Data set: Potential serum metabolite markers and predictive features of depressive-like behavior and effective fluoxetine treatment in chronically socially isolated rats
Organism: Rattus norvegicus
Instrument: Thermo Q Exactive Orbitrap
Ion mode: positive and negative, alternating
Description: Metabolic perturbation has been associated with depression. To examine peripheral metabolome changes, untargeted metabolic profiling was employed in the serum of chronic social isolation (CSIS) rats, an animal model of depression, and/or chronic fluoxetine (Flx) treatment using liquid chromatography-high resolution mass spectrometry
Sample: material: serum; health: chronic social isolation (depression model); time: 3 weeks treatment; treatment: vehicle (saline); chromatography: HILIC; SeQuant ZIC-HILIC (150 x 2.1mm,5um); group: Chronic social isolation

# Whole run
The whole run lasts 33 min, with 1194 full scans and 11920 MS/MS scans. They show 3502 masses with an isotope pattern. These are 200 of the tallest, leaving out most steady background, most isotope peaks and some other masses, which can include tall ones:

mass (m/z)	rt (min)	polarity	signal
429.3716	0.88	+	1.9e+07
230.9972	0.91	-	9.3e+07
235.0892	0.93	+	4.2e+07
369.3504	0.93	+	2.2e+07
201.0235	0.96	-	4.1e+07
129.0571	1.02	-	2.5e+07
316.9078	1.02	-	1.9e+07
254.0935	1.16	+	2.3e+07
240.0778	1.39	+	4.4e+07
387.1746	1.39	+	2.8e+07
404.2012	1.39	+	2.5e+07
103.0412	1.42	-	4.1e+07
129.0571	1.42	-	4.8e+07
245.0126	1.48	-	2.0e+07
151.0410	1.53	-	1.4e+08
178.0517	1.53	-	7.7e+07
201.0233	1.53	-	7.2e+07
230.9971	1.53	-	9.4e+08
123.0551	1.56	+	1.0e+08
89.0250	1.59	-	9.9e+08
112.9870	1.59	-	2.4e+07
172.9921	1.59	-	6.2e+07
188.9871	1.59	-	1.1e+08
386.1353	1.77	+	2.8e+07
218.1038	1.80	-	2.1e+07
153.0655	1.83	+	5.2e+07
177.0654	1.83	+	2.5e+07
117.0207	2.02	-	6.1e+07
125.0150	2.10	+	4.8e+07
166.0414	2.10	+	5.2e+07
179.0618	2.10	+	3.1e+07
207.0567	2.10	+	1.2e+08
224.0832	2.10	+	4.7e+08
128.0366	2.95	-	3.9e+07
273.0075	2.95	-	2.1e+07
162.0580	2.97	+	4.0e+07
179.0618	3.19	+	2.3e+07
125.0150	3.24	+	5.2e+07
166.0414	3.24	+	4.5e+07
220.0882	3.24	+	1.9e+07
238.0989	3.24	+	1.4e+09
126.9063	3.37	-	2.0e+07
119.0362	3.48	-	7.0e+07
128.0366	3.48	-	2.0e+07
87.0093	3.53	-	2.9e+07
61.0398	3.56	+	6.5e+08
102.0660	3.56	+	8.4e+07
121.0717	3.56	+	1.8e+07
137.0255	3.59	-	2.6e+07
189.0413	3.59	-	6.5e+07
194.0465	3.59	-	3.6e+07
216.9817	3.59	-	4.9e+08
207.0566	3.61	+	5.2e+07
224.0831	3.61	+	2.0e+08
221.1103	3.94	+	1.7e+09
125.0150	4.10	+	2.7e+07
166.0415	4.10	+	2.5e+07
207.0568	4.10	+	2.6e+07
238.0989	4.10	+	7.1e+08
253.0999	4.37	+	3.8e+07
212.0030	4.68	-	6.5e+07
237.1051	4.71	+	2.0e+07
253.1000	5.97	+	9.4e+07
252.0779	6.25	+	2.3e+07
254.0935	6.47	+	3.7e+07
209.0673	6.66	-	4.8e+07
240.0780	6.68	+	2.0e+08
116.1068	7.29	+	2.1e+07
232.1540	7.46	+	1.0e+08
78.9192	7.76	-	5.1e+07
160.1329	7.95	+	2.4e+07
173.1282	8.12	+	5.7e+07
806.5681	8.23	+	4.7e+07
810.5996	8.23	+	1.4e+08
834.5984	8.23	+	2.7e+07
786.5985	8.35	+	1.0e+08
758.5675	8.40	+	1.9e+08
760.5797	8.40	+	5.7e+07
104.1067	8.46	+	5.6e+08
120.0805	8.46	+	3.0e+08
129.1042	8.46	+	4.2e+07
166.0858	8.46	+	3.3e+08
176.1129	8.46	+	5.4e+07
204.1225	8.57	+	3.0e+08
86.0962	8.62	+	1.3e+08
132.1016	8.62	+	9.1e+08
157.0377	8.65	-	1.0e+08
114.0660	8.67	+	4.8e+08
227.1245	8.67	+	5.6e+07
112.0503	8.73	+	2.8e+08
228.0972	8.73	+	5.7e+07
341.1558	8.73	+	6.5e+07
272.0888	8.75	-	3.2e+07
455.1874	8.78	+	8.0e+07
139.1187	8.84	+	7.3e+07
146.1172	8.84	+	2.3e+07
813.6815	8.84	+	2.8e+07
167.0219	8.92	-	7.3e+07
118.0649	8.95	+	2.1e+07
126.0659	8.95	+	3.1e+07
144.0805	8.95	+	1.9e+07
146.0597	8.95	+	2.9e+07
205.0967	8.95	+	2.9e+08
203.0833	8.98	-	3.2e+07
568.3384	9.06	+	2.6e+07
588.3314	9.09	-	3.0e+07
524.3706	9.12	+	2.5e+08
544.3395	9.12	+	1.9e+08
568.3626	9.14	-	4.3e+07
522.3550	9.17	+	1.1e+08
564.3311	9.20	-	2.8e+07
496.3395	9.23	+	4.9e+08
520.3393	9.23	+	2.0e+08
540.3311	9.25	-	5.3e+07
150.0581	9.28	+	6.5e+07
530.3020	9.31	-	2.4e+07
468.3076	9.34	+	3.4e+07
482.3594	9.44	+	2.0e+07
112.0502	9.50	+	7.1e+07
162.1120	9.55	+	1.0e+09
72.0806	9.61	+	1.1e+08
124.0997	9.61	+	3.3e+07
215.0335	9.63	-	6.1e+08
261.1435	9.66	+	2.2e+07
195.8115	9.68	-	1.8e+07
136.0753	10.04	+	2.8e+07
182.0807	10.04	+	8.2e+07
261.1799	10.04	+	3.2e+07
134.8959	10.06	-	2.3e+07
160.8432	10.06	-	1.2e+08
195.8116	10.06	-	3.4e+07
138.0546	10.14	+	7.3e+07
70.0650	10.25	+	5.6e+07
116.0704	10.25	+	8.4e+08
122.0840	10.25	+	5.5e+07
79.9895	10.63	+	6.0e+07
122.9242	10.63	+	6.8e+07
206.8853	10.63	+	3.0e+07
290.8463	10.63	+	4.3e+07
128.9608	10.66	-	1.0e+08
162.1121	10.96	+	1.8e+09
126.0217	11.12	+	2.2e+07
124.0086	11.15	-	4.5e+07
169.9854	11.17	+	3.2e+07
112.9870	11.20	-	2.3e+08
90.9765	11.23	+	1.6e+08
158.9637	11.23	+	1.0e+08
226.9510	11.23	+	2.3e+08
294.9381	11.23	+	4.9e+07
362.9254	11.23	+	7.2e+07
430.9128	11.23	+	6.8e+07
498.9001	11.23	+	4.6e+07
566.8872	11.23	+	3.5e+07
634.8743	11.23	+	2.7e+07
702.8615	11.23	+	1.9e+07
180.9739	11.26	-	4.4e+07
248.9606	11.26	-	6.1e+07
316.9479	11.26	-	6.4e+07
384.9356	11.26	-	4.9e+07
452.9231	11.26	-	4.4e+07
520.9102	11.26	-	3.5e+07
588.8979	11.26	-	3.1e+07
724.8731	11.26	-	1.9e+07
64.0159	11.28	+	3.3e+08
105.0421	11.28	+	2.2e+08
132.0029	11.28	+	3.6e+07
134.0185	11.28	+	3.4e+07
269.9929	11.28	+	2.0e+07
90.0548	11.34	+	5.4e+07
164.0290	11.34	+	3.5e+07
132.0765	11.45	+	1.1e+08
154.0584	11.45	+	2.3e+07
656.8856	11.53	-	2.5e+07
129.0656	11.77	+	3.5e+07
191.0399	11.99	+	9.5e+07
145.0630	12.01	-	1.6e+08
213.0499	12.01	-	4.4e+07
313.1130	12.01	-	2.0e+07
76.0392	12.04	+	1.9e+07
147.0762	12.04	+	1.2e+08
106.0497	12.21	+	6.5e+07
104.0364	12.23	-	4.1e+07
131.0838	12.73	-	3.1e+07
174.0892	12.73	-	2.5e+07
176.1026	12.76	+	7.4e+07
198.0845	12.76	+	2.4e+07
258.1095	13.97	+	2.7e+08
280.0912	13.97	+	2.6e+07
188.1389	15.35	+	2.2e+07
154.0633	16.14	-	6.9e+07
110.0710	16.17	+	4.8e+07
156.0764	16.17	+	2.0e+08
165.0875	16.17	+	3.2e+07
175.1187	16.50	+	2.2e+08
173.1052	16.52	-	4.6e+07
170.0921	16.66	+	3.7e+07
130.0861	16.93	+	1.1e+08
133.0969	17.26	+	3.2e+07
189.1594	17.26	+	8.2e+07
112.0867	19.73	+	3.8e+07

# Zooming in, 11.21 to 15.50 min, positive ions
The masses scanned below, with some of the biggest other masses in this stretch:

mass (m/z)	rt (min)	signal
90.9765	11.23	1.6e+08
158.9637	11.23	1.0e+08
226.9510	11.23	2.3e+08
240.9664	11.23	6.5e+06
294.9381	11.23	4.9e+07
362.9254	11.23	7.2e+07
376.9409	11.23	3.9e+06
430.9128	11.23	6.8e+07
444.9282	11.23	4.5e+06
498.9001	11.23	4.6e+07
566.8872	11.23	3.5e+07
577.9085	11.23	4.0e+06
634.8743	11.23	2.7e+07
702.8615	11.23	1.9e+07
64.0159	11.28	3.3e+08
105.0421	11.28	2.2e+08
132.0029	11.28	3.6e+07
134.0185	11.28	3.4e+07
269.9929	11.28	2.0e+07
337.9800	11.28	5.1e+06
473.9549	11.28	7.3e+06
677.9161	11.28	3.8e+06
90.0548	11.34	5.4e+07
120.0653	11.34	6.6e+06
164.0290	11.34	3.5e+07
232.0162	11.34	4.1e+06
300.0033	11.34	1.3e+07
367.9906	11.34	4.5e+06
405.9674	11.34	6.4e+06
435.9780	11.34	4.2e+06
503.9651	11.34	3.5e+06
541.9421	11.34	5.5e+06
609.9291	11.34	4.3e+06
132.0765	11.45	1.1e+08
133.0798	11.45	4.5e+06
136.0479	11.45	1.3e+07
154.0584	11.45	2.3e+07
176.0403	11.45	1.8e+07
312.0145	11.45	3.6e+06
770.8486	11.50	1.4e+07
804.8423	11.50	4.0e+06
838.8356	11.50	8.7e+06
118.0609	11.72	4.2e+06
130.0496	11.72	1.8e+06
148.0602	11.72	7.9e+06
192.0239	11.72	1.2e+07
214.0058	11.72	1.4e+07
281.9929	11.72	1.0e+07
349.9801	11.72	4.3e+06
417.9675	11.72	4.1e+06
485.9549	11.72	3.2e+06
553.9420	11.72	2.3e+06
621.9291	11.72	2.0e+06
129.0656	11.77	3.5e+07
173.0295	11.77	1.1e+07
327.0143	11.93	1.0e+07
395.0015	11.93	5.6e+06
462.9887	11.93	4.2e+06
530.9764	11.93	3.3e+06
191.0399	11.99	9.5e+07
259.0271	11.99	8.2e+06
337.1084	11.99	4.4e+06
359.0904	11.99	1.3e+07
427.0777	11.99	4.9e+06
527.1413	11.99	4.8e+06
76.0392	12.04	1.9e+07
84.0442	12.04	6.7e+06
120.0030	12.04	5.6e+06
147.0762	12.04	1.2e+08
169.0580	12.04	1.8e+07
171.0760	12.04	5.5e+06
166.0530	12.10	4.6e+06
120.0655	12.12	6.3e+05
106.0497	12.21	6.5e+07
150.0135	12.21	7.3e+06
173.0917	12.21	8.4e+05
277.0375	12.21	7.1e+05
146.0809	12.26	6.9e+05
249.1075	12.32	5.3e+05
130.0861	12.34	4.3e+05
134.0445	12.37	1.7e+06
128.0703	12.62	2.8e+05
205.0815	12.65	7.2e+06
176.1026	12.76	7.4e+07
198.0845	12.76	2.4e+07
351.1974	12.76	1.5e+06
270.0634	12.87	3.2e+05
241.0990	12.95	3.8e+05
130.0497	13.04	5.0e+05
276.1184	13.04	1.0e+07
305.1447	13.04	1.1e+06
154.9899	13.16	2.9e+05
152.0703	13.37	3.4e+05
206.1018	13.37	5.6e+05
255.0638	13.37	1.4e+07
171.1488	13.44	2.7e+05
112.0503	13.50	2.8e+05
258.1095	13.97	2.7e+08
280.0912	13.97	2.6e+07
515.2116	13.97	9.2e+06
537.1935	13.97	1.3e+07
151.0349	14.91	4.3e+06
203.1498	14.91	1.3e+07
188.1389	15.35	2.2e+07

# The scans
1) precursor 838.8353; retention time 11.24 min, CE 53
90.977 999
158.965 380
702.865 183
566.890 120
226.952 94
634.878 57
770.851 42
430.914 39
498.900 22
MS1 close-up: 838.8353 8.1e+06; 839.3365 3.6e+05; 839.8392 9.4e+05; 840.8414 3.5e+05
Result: Likely salt cluster ion. (p = 0.92)

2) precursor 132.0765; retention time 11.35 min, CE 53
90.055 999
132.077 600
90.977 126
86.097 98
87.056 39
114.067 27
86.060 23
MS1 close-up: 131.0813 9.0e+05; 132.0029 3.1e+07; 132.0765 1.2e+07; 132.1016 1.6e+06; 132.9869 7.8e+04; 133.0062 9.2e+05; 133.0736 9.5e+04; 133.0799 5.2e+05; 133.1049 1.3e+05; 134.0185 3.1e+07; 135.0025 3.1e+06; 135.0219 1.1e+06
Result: Assigned ions: 90.055 C3H8NO2+, 87.056 C3H7N2O+. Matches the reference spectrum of Creatine. Formula C4H9N3O2, ion [M+H]+, structure CN(CC(=O)O)C(=N)N.

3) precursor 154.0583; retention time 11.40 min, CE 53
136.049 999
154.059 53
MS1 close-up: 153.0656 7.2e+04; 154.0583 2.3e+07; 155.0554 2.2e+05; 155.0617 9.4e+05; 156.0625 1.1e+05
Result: Appears at about the same time as scan 2, and together they fit one molecule, C4H9N3O2, as [M+H]+ there and [M+Na]+ here. Neutral losses: H2O to 136.049. [M+Na]+ of C4H9N3O2, probably Creatine, CN(CC(=O)O)C(=N)N. (p = 0.75). Likely class: Carboxylic acids and derivatives.
Structure candidates for C4H9N3O2 [M+Na]+, most likely first:
Creatine, CN(CC(=O)O)C(=N)N (0.75)
2-carbamimidamidopropanoic acid, CC(NC(=N)N)C(=O)O (0.06)
none of these (0.19)

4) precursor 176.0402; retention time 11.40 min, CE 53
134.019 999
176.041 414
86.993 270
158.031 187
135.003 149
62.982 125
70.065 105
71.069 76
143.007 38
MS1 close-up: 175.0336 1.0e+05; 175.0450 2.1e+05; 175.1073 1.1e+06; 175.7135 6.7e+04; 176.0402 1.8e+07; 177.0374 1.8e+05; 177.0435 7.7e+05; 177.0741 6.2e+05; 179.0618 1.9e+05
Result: Appears at about the same time as scan 2, and the two masses fit one molecule, C4H9N3O2, as [M+H]+ there and [M+2Na-H]+ here. From this scan alone: Neutral losses: H2O to 158.031. No formula scored well. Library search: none.

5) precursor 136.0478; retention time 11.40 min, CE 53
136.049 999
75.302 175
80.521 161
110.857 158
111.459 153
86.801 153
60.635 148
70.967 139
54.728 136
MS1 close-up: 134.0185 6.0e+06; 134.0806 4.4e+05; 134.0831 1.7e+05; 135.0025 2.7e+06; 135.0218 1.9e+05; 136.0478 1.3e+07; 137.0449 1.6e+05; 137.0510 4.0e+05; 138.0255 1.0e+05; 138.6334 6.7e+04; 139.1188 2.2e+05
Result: The ion is C4H7N3NaO+. Another ion of the same compound would help confirm this. Some main peaks are unassigned, so the spectrum may be mixed.

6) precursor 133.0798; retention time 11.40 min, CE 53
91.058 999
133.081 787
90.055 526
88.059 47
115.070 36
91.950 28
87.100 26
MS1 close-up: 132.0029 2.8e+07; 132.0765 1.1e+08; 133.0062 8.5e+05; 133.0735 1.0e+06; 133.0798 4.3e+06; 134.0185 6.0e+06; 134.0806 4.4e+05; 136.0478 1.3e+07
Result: The ion is C4H10N3O2+. The selected precursor is its M+1 isotope peak.

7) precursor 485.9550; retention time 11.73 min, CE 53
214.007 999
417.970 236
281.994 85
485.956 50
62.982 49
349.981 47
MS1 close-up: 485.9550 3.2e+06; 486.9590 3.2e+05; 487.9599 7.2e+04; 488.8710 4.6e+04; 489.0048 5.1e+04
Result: Probably not a sample metabolite as such: salt cluster ion, C9H11NO12Na7+. (p = 0.78)

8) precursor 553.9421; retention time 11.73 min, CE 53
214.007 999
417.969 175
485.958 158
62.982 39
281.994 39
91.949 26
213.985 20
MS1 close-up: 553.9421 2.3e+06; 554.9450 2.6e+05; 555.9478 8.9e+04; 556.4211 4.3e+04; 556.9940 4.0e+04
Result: Probably not a sample metabolite as such: salt cluster ion, C10H12NO14Na8+. (p = 0.86)

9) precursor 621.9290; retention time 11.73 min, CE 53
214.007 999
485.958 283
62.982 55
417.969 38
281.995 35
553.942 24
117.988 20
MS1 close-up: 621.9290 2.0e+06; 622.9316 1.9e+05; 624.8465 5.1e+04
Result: Probably not a sample metabolite as such: salt cluster ion, C11H13NO16Na9+. (p = 0.83)

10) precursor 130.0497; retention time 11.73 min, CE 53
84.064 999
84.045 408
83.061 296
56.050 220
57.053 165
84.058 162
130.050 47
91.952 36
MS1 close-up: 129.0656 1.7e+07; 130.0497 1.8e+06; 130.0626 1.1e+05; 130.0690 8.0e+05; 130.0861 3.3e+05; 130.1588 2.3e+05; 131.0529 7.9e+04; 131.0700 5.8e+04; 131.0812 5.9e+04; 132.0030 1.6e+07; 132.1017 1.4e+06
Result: Neutral losses: CH2O2 to 84.045, C2H2O3 to 56.050. Fragment formulas: 84.045 C4H6NO+, 56.050 C3H6N+. Tentative composition C5H8NO3+. Some main peaks are unassigned, so the spectrum may be mixed.

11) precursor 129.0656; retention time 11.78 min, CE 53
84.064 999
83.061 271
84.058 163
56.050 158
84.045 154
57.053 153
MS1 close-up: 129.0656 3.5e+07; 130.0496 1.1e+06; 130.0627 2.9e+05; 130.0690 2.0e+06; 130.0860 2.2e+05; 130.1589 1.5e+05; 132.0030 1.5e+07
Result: Neutral losses: CH3NO to 84.045, CH2O2 to 83.061. The ion is C5H9N2O2+. Some main peaks are unassigned, so the spectrum may be mixed.

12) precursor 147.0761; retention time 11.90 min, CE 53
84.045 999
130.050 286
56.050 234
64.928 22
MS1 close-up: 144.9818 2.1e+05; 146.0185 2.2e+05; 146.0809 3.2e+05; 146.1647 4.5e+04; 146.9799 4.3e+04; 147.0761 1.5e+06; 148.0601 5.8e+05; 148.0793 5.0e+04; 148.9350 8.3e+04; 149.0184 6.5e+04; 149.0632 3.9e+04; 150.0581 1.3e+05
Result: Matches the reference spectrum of Glutamine. Formula C5H10N2O3, ion [M+H]+, structure C(=O)(O)C(N)CCC(N)=O.

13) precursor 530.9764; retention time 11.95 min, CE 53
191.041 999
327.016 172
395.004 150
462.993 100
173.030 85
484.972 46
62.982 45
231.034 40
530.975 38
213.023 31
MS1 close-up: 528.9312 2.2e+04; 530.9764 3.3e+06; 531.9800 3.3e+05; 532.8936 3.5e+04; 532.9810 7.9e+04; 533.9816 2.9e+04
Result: Ranked ion formulas (unconfirmed): C10H14N4NaO16P2+ 0.64. The first would be C10H14N4O16P2 as [M+Na]+. Under C10H14N4NaO16P2+: fragments: 484.972 C9H12N4NaO14P2+, 462.993 C9H13N4O14P2+, 395.004 C9H14N2NaO10P2+. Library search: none.

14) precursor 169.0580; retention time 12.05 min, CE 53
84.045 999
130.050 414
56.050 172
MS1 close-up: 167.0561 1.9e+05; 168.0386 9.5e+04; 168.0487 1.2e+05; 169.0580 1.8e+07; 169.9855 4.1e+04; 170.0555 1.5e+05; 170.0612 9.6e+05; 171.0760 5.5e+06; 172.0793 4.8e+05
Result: Elutes with scan 12, and the two masses fit one molecule, C5H10N2O3, as [M+H]+ there and [M+Na]+ here. The ion is then C5H10N2NaO3+.
Structure candidates for C5H10N2O3 [M+Na]+, most likely first:
Glutamine, NC(=O)CCC(N)C(=O)O (0.19)
none of these (0.81)

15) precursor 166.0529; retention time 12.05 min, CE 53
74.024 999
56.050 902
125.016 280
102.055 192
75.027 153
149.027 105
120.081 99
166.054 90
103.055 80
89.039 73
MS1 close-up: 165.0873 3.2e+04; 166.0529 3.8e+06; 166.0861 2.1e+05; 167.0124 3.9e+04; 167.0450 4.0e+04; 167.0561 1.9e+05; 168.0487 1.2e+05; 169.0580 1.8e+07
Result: [M+H]+, C5H11NO3S, C[S+]([O-])CCC(N)C(=O)O, Methionine sulfoxide [level 2]

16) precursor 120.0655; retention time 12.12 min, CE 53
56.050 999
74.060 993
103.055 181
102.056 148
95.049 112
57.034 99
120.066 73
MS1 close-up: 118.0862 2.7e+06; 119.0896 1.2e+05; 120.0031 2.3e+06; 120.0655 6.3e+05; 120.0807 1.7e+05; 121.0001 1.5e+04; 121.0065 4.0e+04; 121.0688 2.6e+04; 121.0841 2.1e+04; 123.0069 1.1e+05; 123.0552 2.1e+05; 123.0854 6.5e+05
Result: Ion C4H10NO3+, likely [M+H]+ of C4H9NO3; structure open. (p = 0.99). Likely class: Carboxylic acids and derivatives.
Structure candidates for C4H9NO3 [M+H]+, most likely first:
threonine, CC(O)C(N)C(=O)O (0.16)
none of these (0.84)

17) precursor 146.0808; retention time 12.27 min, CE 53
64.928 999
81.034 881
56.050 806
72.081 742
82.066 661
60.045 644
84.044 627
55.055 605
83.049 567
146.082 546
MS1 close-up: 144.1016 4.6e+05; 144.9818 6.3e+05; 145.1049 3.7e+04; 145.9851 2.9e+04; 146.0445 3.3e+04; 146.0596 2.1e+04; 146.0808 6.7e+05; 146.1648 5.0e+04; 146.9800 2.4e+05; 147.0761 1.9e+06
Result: Neutral losses: CH2O2 + H2O to 82.066, C2H2O3 to 72.081. Assigned product ions: 84.044 C4H6NO+, 82.066 C5H8N+, 81.034 C5H5O+, 72.081 C4H10N+, 60.045 C2H6NO+, 56.050 C3H6N+. Tentative composition C6H12NO3+. (p = 0.81)

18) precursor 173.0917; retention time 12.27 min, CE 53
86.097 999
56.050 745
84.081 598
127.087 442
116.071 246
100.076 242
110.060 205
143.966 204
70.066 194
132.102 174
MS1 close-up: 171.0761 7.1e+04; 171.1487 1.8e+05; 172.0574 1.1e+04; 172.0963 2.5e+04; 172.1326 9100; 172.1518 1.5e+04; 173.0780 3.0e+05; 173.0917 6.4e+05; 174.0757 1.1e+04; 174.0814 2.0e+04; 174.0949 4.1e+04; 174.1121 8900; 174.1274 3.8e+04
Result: The ion is C7H13N2O3+. (p = 1.00) Likely class: Carboxylic acids and derivatives.

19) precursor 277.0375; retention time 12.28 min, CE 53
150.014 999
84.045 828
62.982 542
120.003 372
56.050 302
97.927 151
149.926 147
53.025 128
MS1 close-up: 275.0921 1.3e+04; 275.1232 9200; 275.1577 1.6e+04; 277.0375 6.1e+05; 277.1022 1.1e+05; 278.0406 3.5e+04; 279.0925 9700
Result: No formula scored well. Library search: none.

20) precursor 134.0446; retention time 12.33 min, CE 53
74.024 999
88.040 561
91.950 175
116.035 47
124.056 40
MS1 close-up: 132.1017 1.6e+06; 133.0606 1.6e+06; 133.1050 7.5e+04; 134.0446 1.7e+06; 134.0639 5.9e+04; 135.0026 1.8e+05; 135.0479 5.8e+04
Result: Assigned ions: 116.035 C4H6NO3+, 88.040 C3H6NO2+, 74.024 C2H4NO2+. Best structure, with high confidence: Aspartic acid, NC(CC(=O)O)C(=O)O (C4H7NO4, [M+H]+). (p = 0.96). Likely class: Carboxylic acids and derivatives.
Structure candidates for C4H7NO4 [M+H]+, most likely first:
Aspartic acid, NC(CC(=O)O)C(=O)O (0.96)
none of these (0.04)

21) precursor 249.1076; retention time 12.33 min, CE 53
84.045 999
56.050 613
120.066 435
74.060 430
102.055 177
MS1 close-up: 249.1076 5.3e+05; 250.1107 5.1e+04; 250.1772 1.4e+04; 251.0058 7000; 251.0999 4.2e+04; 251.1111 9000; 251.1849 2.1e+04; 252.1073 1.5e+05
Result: Ion C9H17N2O6+, likely [M+H]+ of C9H16N2O6; structure open. (p = 1.00). Likely class: Carboxylic acids and derivatives.
Structure candidates for C9H16N2O6 [M+H]+, most likely first:
gamma-glutamylthreonine, CC(O)C(NC(=O)CCC(N)C(=O)O)C(=O)O (0.10)
Glu-Thr, CC(O)C(NC(=O)C(N)CCC(=O)O)C(=O)O (0.08)
none of these (0.82)

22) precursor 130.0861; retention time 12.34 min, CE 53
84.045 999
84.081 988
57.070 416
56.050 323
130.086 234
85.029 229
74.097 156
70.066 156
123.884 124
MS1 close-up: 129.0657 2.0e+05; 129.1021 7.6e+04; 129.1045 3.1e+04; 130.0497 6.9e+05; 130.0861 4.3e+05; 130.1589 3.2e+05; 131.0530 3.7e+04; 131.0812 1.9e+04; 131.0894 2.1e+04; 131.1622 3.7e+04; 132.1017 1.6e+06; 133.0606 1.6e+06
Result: Neutral losses: CH2O2 to 84.081, C2H6O to 84.045. Assigned ions: 84.081 C5H10N+, 84.045 C4H6NO+. Tentatively Pipecolic acid, O=C(O)C1CCCCN1 (C6H11NO2, [M+H]+). (p = 0.52) Likely class: Carboxylic acids and derivatives. The spectrum may be mixed.
Structure candidates for C6H11NO2 [M+H]+, most likely first:
Pipecolic acid, O=C(O)C1CCCCN1 (0.52)
none of these (0.48)

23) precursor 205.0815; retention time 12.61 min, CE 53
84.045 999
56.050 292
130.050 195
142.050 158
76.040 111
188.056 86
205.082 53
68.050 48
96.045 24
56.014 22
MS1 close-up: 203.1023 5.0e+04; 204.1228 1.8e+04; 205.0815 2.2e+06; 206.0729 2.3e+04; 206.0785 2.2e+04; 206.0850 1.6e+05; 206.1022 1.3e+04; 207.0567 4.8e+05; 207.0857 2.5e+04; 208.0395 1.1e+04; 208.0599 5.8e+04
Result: Glutamylglycine, C7H12N2O5, [M+H]+, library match (level 2). SMILES NC(CCC(=O)NCC(=O)O)C(=O)O. Class: Organic acids and derivatives > Carboxylic acids and derivatives.

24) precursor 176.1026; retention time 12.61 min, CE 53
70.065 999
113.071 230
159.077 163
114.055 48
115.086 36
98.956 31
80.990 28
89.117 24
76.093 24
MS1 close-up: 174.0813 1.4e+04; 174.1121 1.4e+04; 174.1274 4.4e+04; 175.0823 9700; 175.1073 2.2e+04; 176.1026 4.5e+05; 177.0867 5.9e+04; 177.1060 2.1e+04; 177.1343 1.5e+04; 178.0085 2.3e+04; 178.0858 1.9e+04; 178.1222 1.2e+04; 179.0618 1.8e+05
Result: Neutral losses: H3N (ammonia) to 159.077. [M+H]+, C6H13N3O3, N=C(O)NCCCC(N)C(=O)O, Citrulline [level 2]

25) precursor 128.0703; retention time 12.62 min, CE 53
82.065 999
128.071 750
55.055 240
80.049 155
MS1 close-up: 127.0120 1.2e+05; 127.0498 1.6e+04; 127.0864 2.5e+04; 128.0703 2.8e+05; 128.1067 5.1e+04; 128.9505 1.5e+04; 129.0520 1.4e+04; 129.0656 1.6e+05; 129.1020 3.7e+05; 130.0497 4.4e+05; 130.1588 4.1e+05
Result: Fragments: 82.065 C5H8N+, 80.049 C5H6N+, 55.055 C4H7+. The ion is C6H10NO2+. (p = 0.99).
Structure candidates for C6H9NO2 [M+H]+, most likely first:
2,3,4,5-tetrahydropyridine-2-carboxylic acid, O=C(O)C1CCCC=N1 (0.12)
5-methyl-3,4-dihydro-2H-pyrrole-2-carboxylic acid, CC1=NC(C(=O)O)CC1 (0.04)
4-Methylene-proline, C=C1CNC(C(=O)O)C1 (0.04)
none of these (0.80)

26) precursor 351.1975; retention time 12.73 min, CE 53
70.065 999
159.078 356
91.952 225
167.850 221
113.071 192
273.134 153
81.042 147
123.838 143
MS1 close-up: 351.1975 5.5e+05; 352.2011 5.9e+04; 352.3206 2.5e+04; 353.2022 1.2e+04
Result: Comes out with scan 24, and together they fit one molecule, C6H13N3O3, as [M+H]+ there and [2M+H]+ here. The ion is then C12H27N6O6+.

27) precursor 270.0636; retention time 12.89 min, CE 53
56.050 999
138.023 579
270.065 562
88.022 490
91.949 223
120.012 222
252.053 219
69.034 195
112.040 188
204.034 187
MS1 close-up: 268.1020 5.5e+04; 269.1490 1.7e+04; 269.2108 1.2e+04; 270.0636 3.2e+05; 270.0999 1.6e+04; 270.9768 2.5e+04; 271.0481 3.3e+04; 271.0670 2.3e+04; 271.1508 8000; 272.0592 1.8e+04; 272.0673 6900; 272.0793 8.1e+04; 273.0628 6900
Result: Neutral losses: C5H8O4 to 138.023. Ranked ion formulas (unconfirmed): C8H16NO7S+ 0.78. Under C8H16NO7S+: fragment formulas: 138.023 C3H8NO3S+, 88.022 C3H6NS+, 56.050 C3H6N+. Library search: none.

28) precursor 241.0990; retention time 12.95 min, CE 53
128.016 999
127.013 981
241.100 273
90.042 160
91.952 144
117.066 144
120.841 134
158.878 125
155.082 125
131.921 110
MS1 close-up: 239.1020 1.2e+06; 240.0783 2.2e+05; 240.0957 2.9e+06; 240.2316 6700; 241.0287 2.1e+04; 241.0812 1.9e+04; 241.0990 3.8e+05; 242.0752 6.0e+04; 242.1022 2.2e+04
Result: No formula scored well. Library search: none.

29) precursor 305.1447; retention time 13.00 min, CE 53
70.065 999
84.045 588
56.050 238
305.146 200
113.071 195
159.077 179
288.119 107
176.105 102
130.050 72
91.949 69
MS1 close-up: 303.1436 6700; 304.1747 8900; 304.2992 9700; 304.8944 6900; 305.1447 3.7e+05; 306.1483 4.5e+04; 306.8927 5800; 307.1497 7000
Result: Ion C11H21N4O6+, likely [M+H]+ of C11H20N4O6; structure open. (p = 0.98).
Structure candidates for C11H20N4O6 [M+H]+, most likely first:
gamma-glutamylcitrulline, NC(=O)NCCCC(NC(=O)CCC(N)C(=O)O)C(=O)O (0.45)
NC(=O)NCCCC(N)C(=O)NC(CCC(=O)O)C(=O)O (in silico) (0.07)
none of these (0.48)

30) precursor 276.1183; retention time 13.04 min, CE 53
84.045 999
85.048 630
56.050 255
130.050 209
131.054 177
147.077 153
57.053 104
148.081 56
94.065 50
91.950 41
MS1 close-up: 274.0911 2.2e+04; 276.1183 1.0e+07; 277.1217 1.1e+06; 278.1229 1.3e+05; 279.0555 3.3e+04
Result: Fragment formulas: 147.077 C5H11N2O3+, 130.050 C5H8NO3+, 84.045 C4H6NO+, 56.050 C3H6N+. Ion C10H18N3O6+, likely [M+H]+ of C10H17N3O6; structure open. (p = 1.00)

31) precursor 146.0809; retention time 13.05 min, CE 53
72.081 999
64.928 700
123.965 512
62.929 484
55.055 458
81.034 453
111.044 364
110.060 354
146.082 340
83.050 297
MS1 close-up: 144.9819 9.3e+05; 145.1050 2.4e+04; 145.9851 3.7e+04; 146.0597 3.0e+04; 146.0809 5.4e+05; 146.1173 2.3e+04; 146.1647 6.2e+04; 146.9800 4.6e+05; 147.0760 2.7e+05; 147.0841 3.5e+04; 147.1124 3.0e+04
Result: Fragment formulas: 81.034 C5H5O+, 72.081 C4H10N+, 55.055 C4H7+. The ion is C6H12NO3+. (p = 0.97).
Structure candidates for C6H11NO3 [M+H]+, most likely first:
6-aminocyclohex-4-ene-1,2,3-triol, NC1C=CC(O)C(O)C1O (0.10)
4-amino-6,8-dioxabicyclo[3.2.1]octan-2-ol, NC1CC(O)C2COC1O2 (0.03)
2-(aminomethyl)-3,4-dihydro-2H-pyran-3,4-diol, NCC1OC=CC(O)C1O (0.03)
none of these (0.84)

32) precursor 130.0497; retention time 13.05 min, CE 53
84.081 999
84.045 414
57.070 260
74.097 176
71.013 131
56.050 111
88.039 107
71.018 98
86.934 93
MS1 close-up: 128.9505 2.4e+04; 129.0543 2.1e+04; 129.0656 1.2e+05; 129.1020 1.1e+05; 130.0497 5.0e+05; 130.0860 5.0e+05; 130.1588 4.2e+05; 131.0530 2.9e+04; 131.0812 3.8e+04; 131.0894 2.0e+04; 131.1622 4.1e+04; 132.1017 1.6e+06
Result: Neutral losses: CH2O2 to 84.045. Ion C5H8NO3+, likely [M+H]+ of C5H7NO3; structure open. The spectrum may be mixed.

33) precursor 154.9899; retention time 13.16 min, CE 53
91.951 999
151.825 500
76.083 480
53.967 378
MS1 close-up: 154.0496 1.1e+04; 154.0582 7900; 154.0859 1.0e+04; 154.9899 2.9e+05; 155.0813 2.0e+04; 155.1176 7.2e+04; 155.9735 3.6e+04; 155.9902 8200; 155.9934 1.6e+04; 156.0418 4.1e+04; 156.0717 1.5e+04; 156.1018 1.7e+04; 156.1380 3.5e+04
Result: Likely inorganic or metal-containing ion. (p = 0.65)

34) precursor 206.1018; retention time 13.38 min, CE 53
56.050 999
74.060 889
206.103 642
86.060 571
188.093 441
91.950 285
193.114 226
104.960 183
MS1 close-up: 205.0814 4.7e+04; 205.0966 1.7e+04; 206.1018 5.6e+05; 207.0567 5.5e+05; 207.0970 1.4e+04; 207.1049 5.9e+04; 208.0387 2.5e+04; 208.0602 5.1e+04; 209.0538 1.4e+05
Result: The ion is C8H16NO5+. (p = 1.00)

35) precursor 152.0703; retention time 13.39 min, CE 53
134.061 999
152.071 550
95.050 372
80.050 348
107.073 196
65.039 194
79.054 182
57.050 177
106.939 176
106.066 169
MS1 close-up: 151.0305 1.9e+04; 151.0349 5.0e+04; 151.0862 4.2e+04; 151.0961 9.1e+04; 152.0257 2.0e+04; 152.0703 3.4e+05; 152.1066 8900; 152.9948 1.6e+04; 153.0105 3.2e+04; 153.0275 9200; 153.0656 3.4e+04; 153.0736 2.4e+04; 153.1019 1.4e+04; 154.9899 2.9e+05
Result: Ion C8H10NO2+, likely [M+H]+ of C8H9NO2; structure open. (p = 0.92)

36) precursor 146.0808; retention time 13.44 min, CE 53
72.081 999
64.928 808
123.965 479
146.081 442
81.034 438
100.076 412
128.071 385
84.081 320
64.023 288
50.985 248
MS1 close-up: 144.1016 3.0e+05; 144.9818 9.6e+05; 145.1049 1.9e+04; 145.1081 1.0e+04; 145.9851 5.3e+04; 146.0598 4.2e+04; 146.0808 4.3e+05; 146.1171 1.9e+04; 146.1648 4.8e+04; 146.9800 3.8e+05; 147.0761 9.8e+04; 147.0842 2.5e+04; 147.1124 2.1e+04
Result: The ion is C6H12NO3+. (p = 0.96).
Structure candidates for C6H11NO3 [M+H]+, most likely first:
3,4-dihydroxy-3,5-dimethylpyrrolidin-2-one, CC1NC(=O)C(C)(O)C1O (0.09)
2-formamido-3-methylbutanoic acid, CC(C)C(NC=O)C(=O)O (0.04)
3-Hydroxy-1-methylpyrrolidine-2-carboxylic acid, CN1CCC(O)C1C(=O)O (0.04)
none of these (0.83)

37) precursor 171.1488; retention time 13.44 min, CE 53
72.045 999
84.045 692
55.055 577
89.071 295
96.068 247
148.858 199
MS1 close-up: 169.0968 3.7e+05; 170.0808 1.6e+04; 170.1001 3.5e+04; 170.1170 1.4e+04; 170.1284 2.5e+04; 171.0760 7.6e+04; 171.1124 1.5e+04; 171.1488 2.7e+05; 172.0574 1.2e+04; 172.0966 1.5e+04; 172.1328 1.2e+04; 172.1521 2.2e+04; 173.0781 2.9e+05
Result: Ion C9H19N2O+, likely [M+H]+ of C9H18N2O; structure open. (p = 0.93).
Structure candidates for C9H18N2O [M+H]+, most likely first:
3-Cyclohexyl-1,1-dimethylurea, CN(C)C(=O)NC1CCCCC1 (0.17)
none of these (0.83)

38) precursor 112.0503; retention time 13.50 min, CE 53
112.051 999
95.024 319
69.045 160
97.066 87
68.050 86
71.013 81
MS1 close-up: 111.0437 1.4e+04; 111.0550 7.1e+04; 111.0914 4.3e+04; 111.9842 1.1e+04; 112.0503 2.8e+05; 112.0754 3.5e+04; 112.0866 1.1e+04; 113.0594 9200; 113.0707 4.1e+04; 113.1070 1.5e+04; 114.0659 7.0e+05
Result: Neutral losses: NH3 to 95.024, HNCO to 69.045. Assigned ions: 95.024 C4H3N2O+, 69.045 C3H5N2+. [M+H]+ of C4H5N3O; a weak lead is Cytosine, N=c1ccnc(O)[nH]1 or something close to it. (p = 0.52).
Structure candidates for C4H5N3O [M+H]+, most likely first:
Cytosine, N=c1ccnc(O)[nH]1 (0.47)
Imexon, NC1=NC(=O)N2CC12 (0.05)
none of these (0.48)

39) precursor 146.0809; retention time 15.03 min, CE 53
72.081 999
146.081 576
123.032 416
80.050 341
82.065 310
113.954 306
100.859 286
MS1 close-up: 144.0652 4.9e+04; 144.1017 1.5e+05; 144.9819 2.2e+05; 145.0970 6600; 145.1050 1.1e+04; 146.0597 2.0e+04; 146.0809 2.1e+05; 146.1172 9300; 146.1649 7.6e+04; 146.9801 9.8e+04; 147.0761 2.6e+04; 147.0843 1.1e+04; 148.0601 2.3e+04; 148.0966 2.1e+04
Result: Peaks explained: 82.065 C5H8N+, 80.050 C5H6N+, 72.081 C4H10N+. The ion is C6H12NO3+. (p = 0.93). Likely class: Carboxylic acids and derivatives.
Structure candidates for C6H11NO3 [M+H]+, most likely first:
3-methyloxazinane-6-carboxylic acid, CC1CCC(C(=O)O)ON1 (0.15)
3-Hydroxy-1-methylpyrrolidine-2-carboxylic acid, CN1CCC(O)C1C(=O)O (0.07)
none of these (0.78)

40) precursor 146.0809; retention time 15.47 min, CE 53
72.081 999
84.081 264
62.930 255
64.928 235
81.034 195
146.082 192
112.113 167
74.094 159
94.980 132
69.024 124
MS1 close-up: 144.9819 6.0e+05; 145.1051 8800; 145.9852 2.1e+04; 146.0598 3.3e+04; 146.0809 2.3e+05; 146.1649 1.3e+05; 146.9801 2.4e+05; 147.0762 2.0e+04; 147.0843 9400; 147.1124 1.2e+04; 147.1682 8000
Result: Neutral losses: C2H2O3 to 72.081. Ion C6H12NO3+, likely [M+H]+ of C6H11NO3; structure open. (p = 0.70).
Structure candidates for C6H11NO3 [M+H]+, most likely first:
3-amino-4-methyl-2-oxopentanoic acid, CC(C)C(N)C(=O)C(=O)O (0.18)
3-amino-2-oxohexanoic acid, CCCC(N)C(=O)C(=O)O (0.05)
6-amino-2-oxohexanoic acid, NCCCCC(=O)C(=O)O (0.03)
none of these (0.74)

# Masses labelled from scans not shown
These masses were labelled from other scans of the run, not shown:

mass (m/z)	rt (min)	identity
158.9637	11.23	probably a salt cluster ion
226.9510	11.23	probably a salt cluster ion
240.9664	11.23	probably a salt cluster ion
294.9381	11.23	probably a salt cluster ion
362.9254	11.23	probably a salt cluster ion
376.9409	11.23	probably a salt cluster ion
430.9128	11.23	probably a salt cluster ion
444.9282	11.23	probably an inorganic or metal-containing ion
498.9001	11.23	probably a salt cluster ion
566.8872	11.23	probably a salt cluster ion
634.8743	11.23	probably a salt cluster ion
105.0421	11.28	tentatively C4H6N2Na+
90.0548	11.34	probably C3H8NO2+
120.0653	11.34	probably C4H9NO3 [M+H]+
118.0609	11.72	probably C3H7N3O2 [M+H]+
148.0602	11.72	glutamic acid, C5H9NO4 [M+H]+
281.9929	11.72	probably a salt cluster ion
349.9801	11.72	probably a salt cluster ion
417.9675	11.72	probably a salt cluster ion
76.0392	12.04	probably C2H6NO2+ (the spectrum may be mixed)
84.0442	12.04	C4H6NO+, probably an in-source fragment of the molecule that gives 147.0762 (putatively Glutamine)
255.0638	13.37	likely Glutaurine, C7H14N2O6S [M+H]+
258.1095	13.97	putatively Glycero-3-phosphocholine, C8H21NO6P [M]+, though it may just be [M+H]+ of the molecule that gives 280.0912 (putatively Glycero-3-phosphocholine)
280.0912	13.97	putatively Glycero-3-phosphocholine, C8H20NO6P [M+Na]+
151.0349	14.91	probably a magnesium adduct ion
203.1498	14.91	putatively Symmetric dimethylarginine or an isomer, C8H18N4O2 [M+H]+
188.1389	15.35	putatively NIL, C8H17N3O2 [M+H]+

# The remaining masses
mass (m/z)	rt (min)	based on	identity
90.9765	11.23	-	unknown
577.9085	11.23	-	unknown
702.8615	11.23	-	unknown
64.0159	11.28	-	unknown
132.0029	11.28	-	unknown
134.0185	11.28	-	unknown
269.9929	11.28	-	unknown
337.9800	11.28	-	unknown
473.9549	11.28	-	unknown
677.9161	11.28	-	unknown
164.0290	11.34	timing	probably [M+2Na-H]+ of the molecule that gives 120.0653 (C4H9NO3)
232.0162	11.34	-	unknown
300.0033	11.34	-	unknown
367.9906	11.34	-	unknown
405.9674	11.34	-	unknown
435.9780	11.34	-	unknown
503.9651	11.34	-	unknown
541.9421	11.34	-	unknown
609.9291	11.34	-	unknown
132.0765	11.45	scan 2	putatively Creatine, C4H9N3O2 [M+H]+
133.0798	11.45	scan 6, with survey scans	probably an isotope peak of 132.0765
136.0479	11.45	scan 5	probably C4H7N3NaO+ (the spectrum may be mixed)
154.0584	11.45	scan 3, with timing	probably [M+Na]+ of the molecule that gives 132.0765 (putatively Creatine)
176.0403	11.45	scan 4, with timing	probably [M+2Na-H]+ of the molecule that gives 132.0765 (putatively Creatine)
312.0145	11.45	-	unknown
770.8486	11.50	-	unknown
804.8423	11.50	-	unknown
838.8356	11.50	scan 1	probably a salt cluster ion
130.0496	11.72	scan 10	tentatively C5H8NO3+ (the spectrum may be mixed)
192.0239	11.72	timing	probably [M+2Na-H]+ of the molecule that gives 148.0602 (glutamic acid)
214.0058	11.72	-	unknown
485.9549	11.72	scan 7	probably a salt cluster ion
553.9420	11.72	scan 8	probably a salt cluster ion
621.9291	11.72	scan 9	probably a salt cluster ion
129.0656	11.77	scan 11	probably C5H9N2O2+ (the spectrum may be mixed)
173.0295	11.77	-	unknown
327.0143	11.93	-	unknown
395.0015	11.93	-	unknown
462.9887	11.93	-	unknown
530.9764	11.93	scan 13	unknown
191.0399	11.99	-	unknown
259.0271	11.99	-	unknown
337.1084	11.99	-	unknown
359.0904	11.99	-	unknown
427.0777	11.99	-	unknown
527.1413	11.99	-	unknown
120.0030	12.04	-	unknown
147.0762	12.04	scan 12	putatively Glutamine, C5H10N2O3 [M+H]+
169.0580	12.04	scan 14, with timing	probably [M+Na]+ of the molecule that gives 147.0762 (putatively Glutamine)
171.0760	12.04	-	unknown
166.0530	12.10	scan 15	putatively Methionine sulfoxide, C5H11NO3S [M+H]+
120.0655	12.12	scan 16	probably C4H9NO3 [M+H]+
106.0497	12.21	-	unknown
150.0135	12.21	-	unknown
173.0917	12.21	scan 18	C7H13N2O3+
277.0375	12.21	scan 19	unknown
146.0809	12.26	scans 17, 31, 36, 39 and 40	probably C6H11NO3 [M+H]+
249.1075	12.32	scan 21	probably C9H16N2O6 [M+H]+
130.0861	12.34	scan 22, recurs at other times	tentatively Pipecolic acid, C6H11NO2 [M+H]+ (the spectrum may be mixed) (perhaps background, or a peak's tail)
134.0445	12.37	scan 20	Aspartic acid, C4H7NO4 [M+H]+
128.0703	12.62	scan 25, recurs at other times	C6H10NO2+ (perhaps background, or a peak's tail)
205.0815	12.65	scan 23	putatively Glutamylglycine, C7H12N2O5 [M+H]+
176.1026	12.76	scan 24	putatively Citrulline, C6H13N3O3 [M+H]+
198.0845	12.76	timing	probably [M+Na]+ of the molecule that gives 176.1026 (putatively Citrulline)
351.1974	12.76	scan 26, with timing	probably [2M+H]+ of the molecule that gives 176.1026 (putatively Citrulline)
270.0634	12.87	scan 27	unknown
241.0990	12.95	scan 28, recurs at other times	unknown (perhaps background, or a peak's tail)
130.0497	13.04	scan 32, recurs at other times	probably C5H7NO3 [M+H]+ (the spectrum may be mixed) (perhaps background, or a peak's tail)
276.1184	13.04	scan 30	probably C10H17N3O6 [M+H]+
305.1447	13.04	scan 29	probably C11H20N4O6 [M+H]+
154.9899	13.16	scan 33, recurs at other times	probably an inorganic or metal-containing ion (perhaps background, or a peak's tail)
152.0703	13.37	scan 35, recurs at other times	probably C8H9NO2 [M+H]+ (perhaps background, or a peak's tail)
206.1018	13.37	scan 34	C8H16NO5+
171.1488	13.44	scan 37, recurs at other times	probably C9H18N2O [M+H]+ (perhaps background, or a peak's tail)
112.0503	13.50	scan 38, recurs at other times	tentatively Cytosine or an isomer, C4H5N3O [M+H]+ (perhaps background, or a peak's tail)
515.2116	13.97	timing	probably [2M+H]+ of the molecule that gives 280.0912 (putatively Glycero-3-phosphocholine)
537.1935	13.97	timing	probably [2M+Na]+ of the molecule that gives 280.0912 (putatively Glycero-3-phosphocholine)

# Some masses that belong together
- At 11.34 min, 2 masses probably come from one molecule, C4H9NO3: 120.0653 [M+H]+ and 164.0290 [M+2Na-H]+.
- At 11.45 min, 3 masses probably come from one molecule, putatively Creatine (C4H9N3O2): 132.0765 [M+H]+, 154.0584 [M+Na]+ and 176.0403 [M+2Na-H]+.
- At 11.72 min, 2 masses probably come from one molecule, glutamic acid (C5H9NO4): 148.0602 [M+H]+ and 192.0239 [M+2Na-H]+.
- At 12.04 min, 3 masses probably come from one molecule, putatively Glutamine (C5H10N2O3): 147.0762 [M+H]+, 169.0580 [M+Na]+ and 84.0442 fragment.
- At 12.76 min, 3 masses probably come from one molecule, putatively Citrulline (C6H13N3O3): 176.1026 [M+H]+, 198.0845 [M+Na]+ and 351.1974 [2M+H]+.
- At 13.97 min, 3 masses probably come from one molecule, putatively Glycero-3-phosphocholine (C8H20NO6P): 280.0912 [M+Na]+, 515.2116 [2M+H]+ and 537.1935 [2M+Na]+.